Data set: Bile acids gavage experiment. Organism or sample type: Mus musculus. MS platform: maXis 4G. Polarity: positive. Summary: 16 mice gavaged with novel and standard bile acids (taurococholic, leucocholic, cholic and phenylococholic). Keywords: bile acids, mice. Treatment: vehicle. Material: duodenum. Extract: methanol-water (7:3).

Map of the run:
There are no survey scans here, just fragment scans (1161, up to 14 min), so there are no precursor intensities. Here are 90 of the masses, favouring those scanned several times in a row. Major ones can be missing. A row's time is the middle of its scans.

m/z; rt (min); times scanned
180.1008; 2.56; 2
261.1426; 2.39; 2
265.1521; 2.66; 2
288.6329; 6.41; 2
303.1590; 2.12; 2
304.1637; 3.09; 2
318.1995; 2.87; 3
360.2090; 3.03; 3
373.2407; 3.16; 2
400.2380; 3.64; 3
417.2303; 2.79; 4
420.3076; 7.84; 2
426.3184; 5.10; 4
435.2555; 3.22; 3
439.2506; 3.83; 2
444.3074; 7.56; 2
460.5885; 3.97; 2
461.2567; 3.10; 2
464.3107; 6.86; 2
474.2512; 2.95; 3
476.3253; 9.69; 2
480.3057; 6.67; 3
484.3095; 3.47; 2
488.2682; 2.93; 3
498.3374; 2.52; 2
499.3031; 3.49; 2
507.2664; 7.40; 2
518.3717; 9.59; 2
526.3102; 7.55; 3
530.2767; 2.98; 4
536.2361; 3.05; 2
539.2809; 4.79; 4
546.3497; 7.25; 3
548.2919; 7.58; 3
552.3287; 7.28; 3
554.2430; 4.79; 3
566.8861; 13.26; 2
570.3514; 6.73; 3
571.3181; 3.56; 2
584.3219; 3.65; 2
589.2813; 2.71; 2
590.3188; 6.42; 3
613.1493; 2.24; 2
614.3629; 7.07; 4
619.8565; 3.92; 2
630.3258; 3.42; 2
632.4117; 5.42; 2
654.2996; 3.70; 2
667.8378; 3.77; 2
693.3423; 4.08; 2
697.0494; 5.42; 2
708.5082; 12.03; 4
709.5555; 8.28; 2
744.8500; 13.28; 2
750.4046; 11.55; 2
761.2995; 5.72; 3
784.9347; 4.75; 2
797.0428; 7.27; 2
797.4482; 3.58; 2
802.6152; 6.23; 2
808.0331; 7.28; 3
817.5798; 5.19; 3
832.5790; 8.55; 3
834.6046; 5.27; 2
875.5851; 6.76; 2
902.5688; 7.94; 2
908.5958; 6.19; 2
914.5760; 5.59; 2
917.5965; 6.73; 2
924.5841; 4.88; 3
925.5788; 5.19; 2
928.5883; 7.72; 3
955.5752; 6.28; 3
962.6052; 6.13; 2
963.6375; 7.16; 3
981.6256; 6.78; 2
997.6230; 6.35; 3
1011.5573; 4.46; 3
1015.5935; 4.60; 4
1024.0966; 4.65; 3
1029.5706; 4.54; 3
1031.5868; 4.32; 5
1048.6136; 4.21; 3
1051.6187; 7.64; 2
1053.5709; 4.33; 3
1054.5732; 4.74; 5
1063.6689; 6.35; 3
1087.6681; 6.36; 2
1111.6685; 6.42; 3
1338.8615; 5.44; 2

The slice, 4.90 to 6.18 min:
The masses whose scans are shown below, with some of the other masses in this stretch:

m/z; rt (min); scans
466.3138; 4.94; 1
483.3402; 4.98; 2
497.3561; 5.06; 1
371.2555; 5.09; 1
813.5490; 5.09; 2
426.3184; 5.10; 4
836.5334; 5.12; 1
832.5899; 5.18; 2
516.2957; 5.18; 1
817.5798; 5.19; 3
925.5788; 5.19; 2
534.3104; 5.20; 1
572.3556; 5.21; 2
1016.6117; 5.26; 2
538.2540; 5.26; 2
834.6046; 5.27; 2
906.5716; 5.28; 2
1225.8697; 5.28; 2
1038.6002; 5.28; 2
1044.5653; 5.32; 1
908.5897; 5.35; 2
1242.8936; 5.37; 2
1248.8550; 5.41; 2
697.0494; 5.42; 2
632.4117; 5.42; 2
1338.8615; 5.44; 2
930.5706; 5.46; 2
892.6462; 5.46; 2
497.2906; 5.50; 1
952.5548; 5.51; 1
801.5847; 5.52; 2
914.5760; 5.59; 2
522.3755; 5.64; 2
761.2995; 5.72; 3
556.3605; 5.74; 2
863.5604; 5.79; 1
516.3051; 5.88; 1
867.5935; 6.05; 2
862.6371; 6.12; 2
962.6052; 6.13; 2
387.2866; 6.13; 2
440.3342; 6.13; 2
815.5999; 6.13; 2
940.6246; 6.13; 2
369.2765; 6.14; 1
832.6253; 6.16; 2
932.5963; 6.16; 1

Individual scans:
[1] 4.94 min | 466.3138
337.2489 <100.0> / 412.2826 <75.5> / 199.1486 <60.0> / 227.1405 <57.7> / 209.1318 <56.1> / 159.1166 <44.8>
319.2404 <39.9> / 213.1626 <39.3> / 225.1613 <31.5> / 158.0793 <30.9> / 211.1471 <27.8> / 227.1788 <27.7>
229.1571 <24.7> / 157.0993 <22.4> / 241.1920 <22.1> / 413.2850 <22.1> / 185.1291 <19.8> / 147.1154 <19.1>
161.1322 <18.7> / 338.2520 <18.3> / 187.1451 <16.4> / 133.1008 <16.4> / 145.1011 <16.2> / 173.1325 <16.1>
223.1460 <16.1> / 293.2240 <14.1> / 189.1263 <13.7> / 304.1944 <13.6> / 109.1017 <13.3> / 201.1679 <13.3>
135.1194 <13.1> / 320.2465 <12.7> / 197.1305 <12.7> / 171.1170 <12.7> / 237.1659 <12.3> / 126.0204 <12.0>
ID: Putatively glycocholic acid (C26H43NO6, [M+H]+): CC(CCC(=O)NCC(=O)O)C1CCC2C3C(O)CC4CC(O)CCC4(C)C3CC(O)C12C. Compound class: Steroids and steroid derivatives.
Peaks: 109.1017: C8H13+; 133.1008: C10H13+; 145.1011: C11H13+; 159.1166: C12H15+; 161.1322: C12H17+; 171.1170: C13H15+; 173.1325: C13H17+; 199.1486: C15H19+; 209.1318: C16H17+; 211.1471: C16H19+; 213.1626: C16H21+; 227.1788: C17H23+; 229.1571: C16H21O+; 319.2404: C24H31+; 412.2826: C26H38NO3+ loss of 3 H2O

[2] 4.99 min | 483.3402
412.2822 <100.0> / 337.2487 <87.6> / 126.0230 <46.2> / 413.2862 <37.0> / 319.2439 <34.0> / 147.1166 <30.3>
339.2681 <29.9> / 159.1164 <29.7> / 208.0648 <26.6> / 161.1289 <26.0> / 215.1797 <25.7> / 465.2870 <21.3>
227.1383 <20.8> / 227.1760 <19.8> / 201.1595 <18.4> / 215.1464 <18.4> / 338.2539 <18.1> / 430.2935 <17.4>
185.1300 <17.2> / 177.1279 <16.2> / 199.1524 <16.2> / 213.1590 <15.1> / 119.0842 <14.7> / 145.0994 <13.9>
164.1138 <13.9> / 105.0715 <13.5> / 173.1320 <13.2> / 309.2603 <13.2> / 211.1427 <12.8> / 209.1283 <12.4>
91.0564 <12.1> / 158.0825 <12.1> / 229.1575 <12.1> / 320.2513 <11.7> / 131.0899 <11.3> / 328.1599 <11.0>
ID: Elutes with scan 1, and the two masses fit one molecule, C26H43NO6, as [M+H]+ there and [M+NH4]+ here. [M+NH4]+ of C26H43NO6: glycocholic acid, CC(CCC(=O)NCC(=O)O)C1CCC2C3C(O)CC4CC(O)CCC4(C)C3CC(O)C12C, or an isomer much like it. (p = 0.95).
Possible structures for C26H43NO6 [M+NH4]+ (probability): glycocholic acid, CC(CCC(=O)NCC(=O)O)C1CCC2C3C(O)CC4CC(O)CCC4(C)C3CC(O)C12C 29%; CC(CCC(=O)NCC(=O)O)C1CCC2C3(O)CCC4CC(O)CCC4(C)C3CC(O)C12C 7%; other 64%
Peaks: 119.0842: C9H11+; 147.1166: C11H15+; 158.0825: C10H10N2+•; 159.1164: C12H15+; 161.1289: C7H17N2O2+; 173.1320: C13H17+; 177.1279: C12H17O+; 201.1595: C10H21N2O2+; 209.1283: C11H17N2O2+; 211.1427: C11H19N2O2+; 213.1590: C11H21N2O2+; 215.1797: C16H23+; 227.1383: C11H19N2O3+; 227.1760: C12H23N2O2+; 229.1575: C16H21O+; 337.2487: C19H33N2O3+; 339.2681: C24H35O+; 412.2822: C26H38NO3+; 430.2935: C26H40NO4+ loss of 2 H2O + NH3

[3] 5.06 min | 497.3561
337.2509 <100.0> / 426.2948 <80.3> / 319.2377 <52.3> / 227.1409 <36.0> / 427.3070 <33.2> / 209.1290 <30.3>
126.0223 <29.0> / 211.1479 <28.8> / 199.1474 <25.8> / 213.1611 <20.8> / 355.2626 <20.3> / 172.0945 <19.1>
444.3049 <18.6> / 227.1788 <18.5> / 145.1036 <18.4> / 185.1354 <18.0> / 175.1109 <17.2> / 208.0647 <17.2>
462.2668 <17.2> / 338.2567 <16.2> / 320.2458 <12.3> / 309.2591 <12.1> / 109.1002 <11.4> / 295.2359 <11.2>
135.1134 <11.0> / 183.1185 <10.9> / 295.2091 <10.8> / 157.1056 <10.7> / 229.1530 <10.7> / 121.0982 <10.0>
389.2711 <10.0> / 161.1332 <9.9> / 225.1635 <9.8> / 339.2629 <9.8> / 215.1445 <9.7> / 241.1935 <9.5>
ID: [M+NH4]+ of C27H45NO6; probably Ala-CA, CC(NC(=O)CCC(C)C1CCC2C3C(O)CC4CC(O)CCC4(C)C3CC(O)C12C)C(=O)O or a near isomer. (p = 0.75).
Peaks: 109.1002: C8H13+; 135.1134: C5H15N2O2+; 175.1109: C12H15O+; 199.1474: C15H19+; 209.1290: C11H17N2O2+; 211.1479: C16H19+; 225.1635: C17H21+; 227.1788: C17H23+; 229.1530: C11H21N2O3+; 241.1935: C18H25+; 295.2091: C14H31O6+; 295.2359: C17H31N2O2+; 319.2377: C19H31N2O2+; 320.2458: C19H32N2O2+•; 337.2509: C24H33O+; 339.2629: C19H35N2O3+; 355.2626: C24H35O2+; 426.2948: C24H42O6+•; 427.3070: C27H41NO3+•

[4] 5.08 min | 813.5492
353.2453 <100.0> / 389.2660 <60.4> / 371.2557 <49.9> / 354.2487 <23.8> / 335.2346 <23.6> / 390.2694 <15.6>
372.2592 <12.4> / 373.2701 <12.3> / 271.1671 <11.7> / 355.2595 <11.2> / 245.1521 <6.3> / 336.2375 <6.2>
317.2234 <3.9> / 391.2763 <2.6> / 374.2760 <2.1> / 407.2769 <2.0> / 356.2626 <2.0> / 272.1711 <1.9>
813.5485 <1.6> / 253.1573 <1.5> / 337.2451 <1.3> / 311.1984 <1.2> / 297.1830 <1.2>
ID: Ion formula C48H77O10+; adduct and structure open. (p = 1.00). Likely class: Steroids and steroid derivatives.
Peaks: 245.1521: C16H21O2+; 271.1671: C18H23O2+; 335.2346: C24H31O+; 353.2453: C24H33O2+; 371.2557: C24H35O3+; 389.2660: C24H37O4+; 813.5485: C48H77O10+ precursor

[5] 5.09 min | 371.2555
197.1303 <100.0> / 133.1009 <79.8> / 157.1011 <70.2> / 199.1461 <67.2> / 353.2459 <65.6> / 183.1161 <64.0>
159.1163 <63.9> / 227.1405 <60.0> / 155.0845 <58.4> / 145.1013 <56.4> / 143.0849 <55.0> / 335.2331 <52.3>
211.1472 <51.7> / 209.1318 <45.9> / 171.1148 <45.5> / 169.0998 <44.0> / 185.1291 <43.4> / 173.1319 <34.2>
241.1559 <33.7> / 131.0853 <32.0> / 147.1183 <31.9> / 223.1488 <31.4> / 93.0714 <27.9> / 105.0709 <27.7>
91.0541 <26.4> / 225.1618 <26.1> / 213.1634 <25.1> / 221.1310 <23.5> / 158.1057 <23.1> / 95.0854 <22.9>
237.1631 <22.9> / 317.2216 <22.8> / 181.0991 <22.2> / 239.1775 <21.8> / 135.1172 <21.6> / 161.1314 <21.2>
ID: Ion formula C24H35O3+; adduct and structure open. This ion alone may not settle the call. (p = 0.97).
Peaks: 91.0541: C7H7+; 95.0854: C7H11+; 131.0853: C10H11+; 133.1009: C10H13+; 135.1172: C10H15+; 143.0849: C11H11+; 145.1013: C11H13+; 155.0845: C12H11+; 157.1011: C12H13+; 159.1163: C12H15+; 161.1314: C12H17+; 169.0998: C13H13+; 173.1319: C13H17+; 183.1161: C14H15+; 209.1318: C16H17+; 211.1472: C16H19+; 213.1634: C16H21+; 223.1488: C17H19+; 225.1618: C17H21+; 237.1631: C18H21+; 239.1775: C18H23+; 353.2459: C24H33O2+ loss of H2O

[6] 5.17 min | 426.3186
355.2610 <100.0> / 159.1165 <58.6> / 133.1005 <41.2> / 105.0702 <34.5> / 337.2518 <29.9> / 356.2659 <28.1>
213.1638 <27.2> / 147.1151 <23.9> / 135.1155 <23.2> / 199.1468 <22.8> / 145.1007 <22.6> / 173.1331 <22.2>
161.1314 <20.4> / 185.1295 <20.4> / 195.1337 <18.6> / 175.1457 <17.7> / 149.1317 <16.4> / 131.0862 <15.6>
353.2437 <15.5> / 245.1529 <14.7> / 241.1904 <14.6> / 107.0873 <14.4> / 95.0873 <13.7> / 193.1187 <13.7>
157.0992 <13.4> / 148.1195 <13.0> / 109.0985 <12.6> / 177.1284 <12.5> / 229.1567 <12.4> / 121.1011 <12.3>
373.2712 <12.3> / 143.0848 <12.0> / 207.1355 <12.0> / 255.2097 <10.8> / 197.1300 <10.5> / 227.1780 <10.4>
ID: Ion formula C24H44NO5+; adduct and structure open. (p = 0.99).
Peaks: 105.0702: C8H9+; 121.1011: C9H13+; 133.1005: C10H13+; 135.1155: C10H15+; 143.0848: C11H11+; 145.1007: C11H13+; 149.1317: C11H17+; 159.1165: C12H15+; 161.1314: C12H17+; 173.1331: C13H17+; 199.1468: C15H19+; 213.1638: C16H21+; 227.1780: C17H23+; 229.1567: C16H21O+; 337.2518: C24H33O+; 355.2610: C24H35O2+; 373.2712: C24H37O3+ loss of 2 H2O + NH3

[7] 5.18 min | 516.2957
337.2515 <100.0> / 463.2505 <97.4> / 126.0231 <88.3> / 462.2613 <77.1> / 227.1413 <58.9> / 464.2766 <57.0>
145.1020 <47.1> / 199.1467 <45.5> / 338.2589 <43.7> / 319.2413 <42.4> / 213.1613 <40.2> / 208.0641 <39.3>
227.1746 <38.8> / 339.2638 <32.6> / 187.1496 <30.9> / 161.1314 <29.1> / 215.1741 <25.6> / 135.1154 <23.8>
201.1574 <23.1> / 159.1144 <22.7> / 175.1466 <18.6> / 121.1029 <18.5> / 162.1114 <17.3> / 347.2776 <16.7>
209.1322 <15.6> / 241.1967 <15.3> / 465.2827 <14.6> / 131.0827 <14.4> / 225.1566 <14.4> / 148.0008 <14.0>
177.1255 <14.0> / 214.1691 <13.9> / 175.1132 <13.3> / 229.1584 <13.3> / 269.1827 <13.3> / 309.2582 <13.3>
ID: Likely formula C26H45NO7S ([M+H]+, ion C26H46NO7S+). (p = 0.76). Likely class: Steroids and steroid derivatives.
Possible structures for C26H45NO7S [M+H]+ (probability): taurohyocholic acid, CC(CCC(=O)NCCS(=O)(=O)O)C1CCC2C3C(O)C(O)C4CC(O)CCC4(C)C3CCC12C 15%; CC(CCC(=O)NCCS(=O)(=O)O)C1CCC2C3(O)CCC4CC(O)CCC4(C)C3CC(O)C12C 5%; CC(CCC(=O)NCCS(=O)(=O)O)C1CCC2C3CC(O)C4CC(O)CCC4(C)C3CC(O)C12C 3%; other 77%
Peaks: 161.1314: C12H17+; 162.1114: C7H16NO3+; 175.1466: C13H19+; 199.1467: C15H19+; 208.0641: C7H14NO4S+; 209.1322: C16H17+; 227.1413: C16H19O+; 229.1584: C16H21O+; 241.1967: C15H29S+; 309.2582: C23H33+; 319.2413: C24H31+; 337.2515: C24H33O+; 338.2589: C24H34O+•; 463.2505: C26H39O5S+ loss of 2 H2O + NH3

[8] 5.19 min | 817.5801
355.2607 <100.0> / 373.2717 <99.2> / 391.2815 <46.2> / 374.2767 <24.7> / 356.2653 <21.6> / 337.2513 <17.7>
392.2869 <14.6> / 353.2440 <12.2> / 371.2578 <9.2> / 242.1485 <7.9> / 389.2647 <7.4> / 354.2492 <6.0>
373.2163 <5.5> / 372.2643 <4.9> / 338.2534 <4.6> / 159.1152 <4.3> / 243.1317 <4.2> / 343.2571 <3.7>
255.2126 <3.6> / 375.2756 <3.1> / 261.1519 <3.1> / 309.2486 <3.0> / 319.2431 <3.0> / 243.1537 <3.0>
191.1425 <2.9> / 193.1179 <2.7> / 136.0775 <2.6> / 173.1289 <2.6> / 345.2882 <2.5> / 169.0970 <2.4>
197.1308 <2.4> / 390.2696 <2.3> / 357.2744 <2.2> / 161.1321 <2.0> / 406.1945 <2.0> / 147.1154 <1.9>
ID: Ion formula C48H81O10+; adduct and structure open. (p = 1.00). Likely class: Steroids and steroid derivatives.
Peaks: 337.2513: C24H33O+; 355.2607: C24H35O2+; 371.2578: C24H35O3+; 373.2163: C26H29O2+; 373.2717: C24H37O3+; 391.2815: C24H39O4+

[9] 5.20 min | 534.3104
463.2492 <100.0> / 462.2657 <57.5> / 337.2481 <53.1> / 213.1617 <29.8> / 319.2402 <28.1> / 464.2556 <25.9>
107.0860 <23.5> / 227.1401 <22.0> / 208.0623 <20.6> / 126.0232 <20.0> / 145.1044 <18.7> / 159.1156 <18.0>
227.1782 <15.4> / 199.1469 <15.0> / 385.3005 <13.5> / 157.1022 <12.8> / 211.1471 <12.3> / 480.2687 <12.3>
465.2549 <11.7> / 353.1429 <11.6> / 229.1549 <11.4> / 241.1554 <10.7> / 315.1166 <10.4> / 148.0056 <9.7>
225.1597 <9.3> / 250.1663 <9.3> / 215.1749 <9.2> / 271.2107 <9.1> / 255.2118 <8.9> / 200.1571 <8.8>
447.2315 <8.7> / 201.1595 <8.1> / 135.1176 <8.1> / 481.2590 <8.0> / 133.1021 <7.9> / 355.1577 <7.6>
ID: Low-mass fragments fit 159.1156 C12H15+, 107.0860 C8H11+.

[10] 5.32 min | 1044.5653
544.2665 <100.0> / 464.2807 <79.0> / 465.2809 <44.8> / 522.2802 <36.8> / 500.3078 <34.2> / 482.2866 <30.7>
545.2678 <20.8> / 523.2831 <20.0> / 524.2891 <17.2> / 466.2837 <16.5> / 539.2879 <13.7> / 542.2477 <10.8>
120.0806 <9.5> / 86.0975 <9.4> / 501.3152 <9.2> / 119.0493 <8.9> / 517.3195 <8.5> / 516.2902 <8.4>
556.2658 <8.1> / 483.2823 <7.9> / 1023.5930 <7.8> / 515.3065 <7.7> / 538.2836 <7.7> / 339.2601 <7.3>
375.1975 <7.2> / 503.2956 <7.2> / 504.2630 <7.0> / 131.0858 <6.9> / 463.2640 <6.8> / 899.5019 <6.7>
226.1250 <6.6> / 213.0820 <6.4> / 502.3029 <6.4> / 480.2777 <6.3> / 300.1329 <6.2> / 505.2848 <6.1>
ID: Low-mass fragments fit 131.0858 C10H11+, 120.0806 C8H10N+.

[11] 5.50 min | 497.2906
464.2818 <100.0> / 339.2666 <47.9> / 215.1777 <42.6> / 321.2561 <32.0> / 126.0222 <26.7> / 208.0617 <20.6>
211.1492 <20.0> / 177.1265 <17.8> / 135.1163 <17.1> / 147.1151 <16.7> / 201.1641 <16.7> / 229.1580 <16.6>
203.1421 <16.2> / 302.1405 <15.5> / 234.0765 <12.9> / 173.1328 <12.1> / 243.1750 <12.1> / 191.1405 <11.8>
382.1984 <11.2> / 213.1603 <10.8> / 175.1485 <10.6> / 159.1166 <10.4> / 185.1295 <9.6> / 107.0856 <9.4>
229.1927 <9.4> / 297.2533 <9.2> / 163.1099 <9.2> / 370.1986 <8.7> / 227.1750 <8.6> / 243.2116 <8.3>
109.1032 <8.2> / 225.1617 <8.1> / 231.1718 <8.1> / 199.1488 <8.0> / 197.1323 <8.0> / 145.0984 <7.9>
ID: Best ion formula, uncertain: C27H45O6S+. The call may need more than this one scan. (p = 0.75).
Peaks: 107.0856: C8H11+; 135.1163: C10H15+; 159.1166: C12H15+; 173.1328: C13H17+; 175.1485: C13H19+; 177.1265: C12H17O+; 197.1323: C15H17+; 199.1488: C15H19+; 201.1641: C15H21+; 203.1421: C14H19O+; 215.1777: C16H23+; 229.1580: C16H21O+; 243.1750: C17H23O+; 243.2116: C18H27+; 321.2561: C24H33+; 339.2666: C24H35O+

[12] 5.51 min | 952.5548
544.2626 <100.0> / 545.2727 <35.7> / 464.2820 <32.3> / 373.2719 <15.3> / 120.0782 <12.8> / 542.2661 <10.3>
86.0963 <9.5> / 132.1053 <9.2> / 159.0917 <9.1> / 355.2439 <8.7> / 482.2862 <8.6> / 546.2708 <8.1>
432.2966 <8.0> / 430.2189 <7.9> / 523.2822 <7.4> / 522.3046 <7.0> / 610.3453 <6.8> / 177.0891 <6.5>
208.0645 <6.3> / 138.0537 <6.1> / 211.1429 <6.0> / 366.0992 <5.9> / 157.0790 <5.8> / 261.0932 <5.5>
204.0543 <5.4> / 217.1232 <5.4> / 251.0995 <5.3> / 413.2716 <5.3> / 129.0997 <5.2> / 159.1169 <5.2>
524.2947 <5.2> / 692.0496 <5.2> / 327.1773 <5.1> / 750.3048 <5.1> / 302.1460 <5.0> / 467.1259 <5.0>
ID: Low-mass fragments fit 159.1169 C12H15+, 86.0963 C5H12N+.

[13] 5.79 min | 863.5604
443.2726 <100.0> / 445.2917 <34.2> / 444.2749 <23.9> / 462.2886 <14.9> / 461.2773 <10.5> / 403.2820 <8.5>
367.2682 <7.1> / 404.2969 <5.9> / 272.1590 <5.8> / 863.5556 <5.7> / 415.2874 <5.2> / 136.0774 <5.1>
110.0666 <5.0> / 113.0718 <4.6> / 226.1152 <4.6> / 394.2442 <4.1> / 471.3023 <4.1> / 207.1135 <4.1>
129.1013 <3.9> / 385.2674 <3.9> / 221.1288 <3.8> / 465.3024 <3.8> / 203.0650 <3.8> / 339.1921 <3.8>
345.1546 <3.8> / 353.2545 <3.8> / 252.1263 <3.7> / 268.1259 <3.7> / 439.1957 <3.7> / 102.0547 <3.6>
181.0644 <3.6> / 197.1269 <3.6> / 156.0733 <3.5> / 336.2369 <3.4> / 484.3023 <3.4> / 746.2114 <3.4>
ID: Likely formula C25H40O5 ([2M+Na]+, ion C50H80NaO10+). This ion alone may not settle the call. (p = 0.72).
Peaks: 367.2682: C18H39O7+; 443.2726: C34H35+; 863.5556: C50H80NaO10+ precursor

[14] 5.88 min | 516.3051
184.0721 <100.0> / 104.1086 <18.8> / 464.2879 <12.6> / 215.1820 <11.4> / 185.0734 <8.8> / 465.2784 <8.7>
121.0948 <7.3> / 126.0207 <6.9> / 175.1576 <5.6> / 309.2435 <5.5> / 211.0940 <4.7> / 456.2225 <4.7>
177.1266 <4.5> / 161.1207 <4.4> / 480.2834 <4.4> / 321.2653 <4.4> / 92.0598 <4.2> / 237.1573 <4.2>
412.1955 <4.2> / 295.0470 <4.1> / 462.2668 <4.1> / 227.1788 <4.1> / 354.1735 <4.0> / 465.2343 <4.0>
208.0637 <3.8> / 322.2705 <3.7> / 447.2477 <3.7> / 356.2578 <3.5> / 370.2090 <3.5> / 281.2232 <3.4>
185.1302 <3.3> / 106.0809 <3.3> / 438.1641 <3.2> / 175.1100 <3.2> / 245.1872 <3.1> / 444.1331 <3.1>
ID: A weak lead: LPC 18:4 or its isomer PC O-18:4, C26H46NO7P, [M+H]+. (p = 0.66).
Peaks: 177.1266: C12H17O+; 184.0721: C5H15NO4P+; 227.1788: C17H23+; 309.2435: C19H33O3+; 480.2834: C26H43NO5P+ loss of 2 H2O

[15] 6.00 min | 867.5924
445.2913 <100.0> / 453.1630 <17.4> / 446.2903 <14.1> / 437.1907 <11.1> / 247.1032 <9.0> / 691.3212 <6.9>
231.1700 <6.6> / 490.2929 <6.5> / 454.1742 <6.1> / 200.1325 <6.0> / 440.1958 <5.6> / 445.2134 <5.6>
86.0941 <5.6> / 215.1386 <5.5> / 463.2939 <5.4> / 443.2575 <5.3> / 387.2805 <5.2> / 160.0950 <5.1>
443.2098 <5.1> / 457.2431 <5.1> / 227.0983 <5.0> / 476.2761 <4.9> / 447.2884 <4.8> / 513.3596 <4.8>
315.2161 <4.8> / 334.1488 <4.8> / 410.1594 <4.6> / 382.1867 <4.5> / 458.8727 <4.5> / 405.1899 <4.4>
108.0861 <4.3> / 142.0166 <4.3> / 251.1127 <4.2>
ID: Best ion formula, uncertain: C50H84NaO10+. (p = 0.80).
Peaks: 231.1700: C14H24NaO+; 251.1127: C10H19O7+; 315.2161: C17H31O5+; 443.2575: C30H35O3+; 457.2431: C23H37O9+; 513.3596: C25H53O10+

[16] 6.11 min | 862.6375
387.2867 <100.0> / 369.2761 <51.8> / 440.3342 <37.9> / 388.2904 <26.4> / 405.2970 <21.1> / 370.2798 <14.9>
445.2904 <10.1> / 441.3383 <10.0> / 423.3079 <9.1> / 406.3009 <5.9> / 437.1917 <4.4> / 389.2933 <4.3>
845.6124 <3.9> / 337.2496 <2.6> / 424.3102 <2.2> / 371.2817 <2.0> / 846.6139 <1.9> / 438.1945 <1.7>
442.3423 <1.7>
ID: Best ion formula, uncertain: C50H88NO10+. This ion alone may not settle the call. (p = 0.68).
Peaks: 369.2761: C25H37O2+; 387.2867: C25H39O3+; 405.2970: C25H41O4+; 423.3079: C25H43O5+; 440.3342: C25H46NO5+; 445.2904: C34H37+

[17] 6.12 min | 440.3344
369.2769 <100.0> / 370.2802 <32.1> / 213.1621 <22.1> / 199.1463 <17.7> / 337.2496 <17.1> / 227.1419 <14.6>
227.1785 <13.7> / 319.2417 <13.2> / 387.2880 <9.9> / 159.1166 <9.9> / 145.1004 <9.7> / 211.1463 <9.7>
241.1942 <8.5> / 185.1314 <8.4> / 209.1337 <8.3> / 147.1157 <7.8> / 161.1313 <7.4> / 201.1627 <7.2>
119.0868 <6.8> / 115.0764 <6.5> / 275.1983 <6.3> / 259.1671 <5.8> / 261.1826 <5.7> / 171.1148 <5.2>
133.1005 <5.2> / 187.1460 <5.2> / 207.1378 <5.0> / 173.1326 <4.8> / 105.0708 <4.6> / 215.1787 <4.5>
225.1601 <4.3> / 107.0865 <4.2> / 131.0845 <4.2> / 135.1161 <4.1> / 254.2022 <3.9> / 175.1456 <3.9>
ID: [M+NH4]+ of C25H42O5; probably Cholic Acid, Methyl Ester, COC(=O)CCC(C)C1CCC2C3C(O)CC4CC(O)CCC4(C)C3CC(O)C12C or a near isomer. (p = 0.87).
Possible structures for C25H42O5 [M+NH4]+ (probability): Cholic Acid, Methyl Ester, COC(=O)CCC(C)C1CCC2C3C(O)CC4CC(O)CCC4(C)C3CC(O)C12C 9%; COC(=O)CCC(C)C1CC(O)C2C3C(O)CC4CC(O)CCC4(C)C3CCC12C 6%; other 85%
Peaks: 131.0845: C10H11+; 133.1005: C10H13+; 135.1161: C10H15+; 145.1004: C11H13+; 147.1157: C11H15+; 159.1166: C12H15+; 161.1313: C12H17+; 173.1326: C13H17+; 185.1314: C14H17+; 201.1627: C15H21+; 207.1378: C13H19O2+; 211.1463: C16H19+; 213.1621: C16H21+; 215.1787: C16H23+; 227.1419: C16H19O+; 227.1785: C17H23+; 241.1942: C18H25+; 369.2769: C25H37O2+; 387.2880: C25H39O3+ loss of 2 H2O + NH3

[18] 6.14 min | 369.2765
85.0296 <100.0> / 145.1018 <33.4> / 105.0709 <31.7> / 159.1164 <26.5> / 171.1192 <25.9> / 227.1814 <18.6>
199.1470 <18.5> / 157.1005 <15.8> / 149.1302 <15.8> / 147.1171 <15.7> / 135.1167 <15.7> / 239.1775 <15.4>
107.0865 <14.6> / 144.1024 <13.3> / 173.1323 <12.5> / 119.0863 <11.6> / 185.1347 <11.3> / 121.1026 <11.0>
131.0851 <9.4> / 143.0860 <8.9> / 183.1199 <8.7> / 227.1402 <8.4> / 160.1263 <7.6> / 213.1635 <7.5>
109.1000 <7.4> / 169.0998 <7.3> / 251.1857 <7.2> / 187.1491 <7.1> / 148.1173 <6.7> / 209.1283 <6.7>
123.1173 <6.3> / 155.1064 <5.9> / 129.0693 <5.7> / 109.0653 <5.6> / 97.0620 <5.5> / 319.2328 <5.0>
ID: Ion formula C25H37O2+; adduct and structure open. A better scan would help confirm this.

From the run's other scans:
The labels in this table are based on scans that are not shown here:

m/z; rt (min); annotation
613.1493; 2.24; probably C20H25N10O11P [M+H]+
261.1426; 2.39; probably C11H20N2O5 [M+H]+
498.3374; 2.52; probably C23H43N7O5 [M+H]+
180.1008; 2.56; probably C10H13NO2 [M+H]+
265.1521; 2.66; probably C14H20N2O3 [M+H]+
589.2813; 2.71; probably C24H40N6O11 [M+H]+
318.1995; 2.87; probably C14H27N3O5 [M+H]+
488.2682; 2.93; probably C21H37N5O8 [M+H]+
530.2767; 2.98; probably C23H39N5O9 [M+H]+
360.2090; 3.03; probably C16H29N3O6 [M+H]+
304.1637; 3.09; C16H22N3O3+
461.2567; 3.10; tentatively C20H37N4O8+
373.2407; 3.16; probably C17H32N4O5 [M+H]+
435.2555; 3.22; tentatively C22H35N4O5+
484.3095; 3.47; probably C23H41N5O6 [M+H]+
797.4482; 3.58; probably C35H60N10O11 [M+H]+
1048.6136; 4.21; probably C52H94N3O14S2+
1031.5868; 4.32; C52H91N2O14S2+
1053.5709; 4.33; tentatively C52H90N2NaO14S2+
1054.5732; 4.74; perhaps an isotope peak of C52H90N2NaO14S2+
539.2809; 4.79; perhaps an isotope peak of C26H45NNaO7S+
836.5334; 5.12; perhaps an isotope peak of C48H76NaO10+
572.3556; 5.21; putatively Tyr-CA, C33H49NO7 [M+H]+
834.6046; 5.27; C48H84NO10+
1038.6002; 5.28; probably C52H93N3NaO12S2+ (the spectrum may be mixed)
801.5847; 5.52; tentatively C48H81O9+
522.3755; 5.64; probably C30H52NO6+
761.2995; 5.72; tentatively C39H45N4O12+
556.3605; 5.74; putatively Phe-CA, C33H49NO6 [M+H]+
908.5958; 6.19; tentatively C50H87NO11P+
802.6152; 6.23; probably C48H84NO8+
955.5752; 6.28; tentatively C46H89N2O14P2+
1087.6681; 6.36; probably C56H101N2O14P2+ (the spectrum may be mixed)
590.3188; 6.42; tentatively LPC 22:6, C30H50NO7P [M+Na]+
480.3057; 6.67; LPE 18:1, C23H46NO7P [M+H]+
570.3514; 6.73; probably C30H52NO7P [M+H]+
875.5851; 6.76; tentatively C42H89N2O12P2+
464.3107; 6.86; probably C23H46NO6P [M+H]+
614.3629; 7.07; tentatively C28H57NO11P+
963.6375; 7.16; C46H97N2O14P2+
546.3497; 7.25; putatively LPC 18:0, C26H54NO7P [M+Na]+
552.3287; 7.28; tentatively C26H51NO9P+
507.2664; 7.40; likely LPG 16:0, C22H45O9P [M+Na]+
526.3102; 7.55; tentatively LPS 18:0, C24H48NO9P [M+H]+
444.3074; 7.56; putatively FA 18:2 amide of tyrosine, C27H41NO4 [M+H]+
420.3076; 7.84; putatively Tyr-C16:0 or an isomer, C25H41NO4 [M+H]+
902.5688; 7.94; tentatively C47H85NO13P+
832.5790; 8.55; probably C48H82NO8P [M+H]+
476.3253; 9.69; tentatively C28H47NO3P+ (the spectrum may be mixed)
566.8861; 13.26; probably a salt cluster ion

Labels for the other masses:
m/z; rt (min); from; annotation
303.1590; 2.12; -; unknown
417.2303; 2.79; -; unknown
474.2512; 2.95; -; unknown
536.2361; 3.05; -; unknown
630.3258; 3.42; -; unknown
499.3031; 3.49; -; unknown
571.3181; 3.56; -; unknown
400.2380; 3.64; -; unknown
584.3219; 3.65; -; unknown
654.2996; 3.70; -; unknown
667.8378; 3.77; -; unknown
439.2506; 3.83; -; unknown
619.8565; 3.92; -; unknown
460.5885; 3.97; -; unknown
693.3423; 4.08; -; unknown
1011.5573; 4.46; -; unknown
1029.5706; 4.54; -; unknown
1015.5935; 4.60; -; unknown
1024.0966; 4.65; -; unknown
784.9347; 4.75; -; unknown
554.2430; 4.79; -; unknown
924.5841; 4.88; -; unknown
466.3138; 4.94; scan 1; putatively glycocholic acid, C26H43NO6 [M+H]+
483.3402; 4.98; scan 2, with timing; probably [M+NH4]+ of the molecule that gives 466.3138 (putatively glycocholic acid)
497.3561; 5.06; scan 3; likely Ala-CA or an isomer, C27H45NO6 [M+NH4]+
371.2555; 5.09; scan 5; probably C24H35O3+
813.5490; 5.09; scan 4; C48H77O10+
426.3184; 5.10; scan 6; C24H44NO5+
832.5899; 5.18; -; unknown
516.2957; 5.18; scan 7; probably C26H45NO7S [M+H]+
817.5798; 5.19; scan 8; C48H81O10+
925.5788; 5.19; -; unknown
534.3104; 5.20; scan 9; unknown
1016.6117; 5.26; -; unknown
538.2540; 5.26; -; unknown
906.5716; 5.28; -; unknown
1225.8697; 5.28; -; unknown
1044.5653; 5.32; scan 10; unknown
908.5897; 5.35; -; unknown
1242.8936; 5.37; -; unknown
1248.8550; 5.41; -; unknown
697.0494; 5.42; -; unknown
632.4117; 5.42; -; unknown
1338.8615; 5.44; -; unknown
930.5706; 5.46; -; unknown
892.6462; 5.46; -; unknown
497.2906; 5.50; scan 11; tentatively C27H45O6S+
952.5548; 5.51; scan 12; unknown
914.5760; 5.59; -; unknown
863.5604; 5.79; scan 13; probably C25H40O5 [2M+Na]+
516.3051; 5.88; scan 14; tentatively LPC 18:4 or its isomer PC O-18:4, C26H46NO7P [M+H]+
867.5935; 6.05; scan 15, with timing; probably [2M+Na]+ of the molecule that gives 440.3342 (likely Cholic Acid, Methyl Ester or an isomer)
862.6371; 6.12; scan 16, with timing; probably [2M+NH4]+ of the molecule that gives 440.3342 (likely Cholic Acid, Methyl Ester or an isomer)
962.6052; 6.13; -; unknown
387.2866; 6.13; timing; probably [M+H-2H2O]+ of the molecule that gives 440.3342 (likely Cholic Acid, Methyl Ester or an isomer)
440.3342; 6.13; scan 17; likely Cholic Acid, Methyl Ester or an isomer, C25H42O5 [M+NH4]+
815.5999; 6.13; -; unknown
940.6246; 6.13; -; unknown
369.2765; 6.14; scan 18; probably C25H37O2+
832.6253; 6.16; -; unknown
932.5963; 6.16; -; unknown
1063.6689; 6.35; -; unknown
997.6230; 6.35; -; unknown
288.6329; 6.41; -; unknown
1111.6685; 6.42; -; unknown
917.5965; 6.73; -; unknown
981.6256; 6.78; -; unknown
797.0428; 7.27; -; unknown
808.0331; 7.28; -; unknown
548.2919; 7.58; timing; probably [M+Na]+ of the molecule that gives 526.3102 (tentatively LPS 18:0)
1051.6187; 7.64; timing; probably [2M+H]+ of the molecule that gives 526.3102 (tentatively LPS 18:0)
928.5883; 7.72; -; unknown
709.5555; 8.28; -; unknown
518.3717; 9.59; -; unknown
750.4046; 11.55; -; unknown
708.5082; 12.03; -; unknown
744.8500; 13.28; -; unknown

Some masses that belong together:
- At 4.94 min, 2 masses probably come from one molecule, putatively glycocholic acid (C26H43NO6): 466.3138 [M+H]+ and 483.3402 [M+NH4]+.
- At 6.13 min, 4 masses probably come from one molecule, likely Cholic Acid, Methyl Ester or an isomer (C25H42O5): 440.3342 [M+NH4]+, 387.2866 [M+H-2H2O]+, 867.5935 [2M+Na]+ and 862.6371 [2M+NH4]+.
- At 7.55 min, 3 masses probably come from one molecule, tentatively LPS 18:0 (C24H48NO9P): 526.3102 [M+H]+, 548.2919 [M+Na]+ and 1051.6187 [2M+H]+.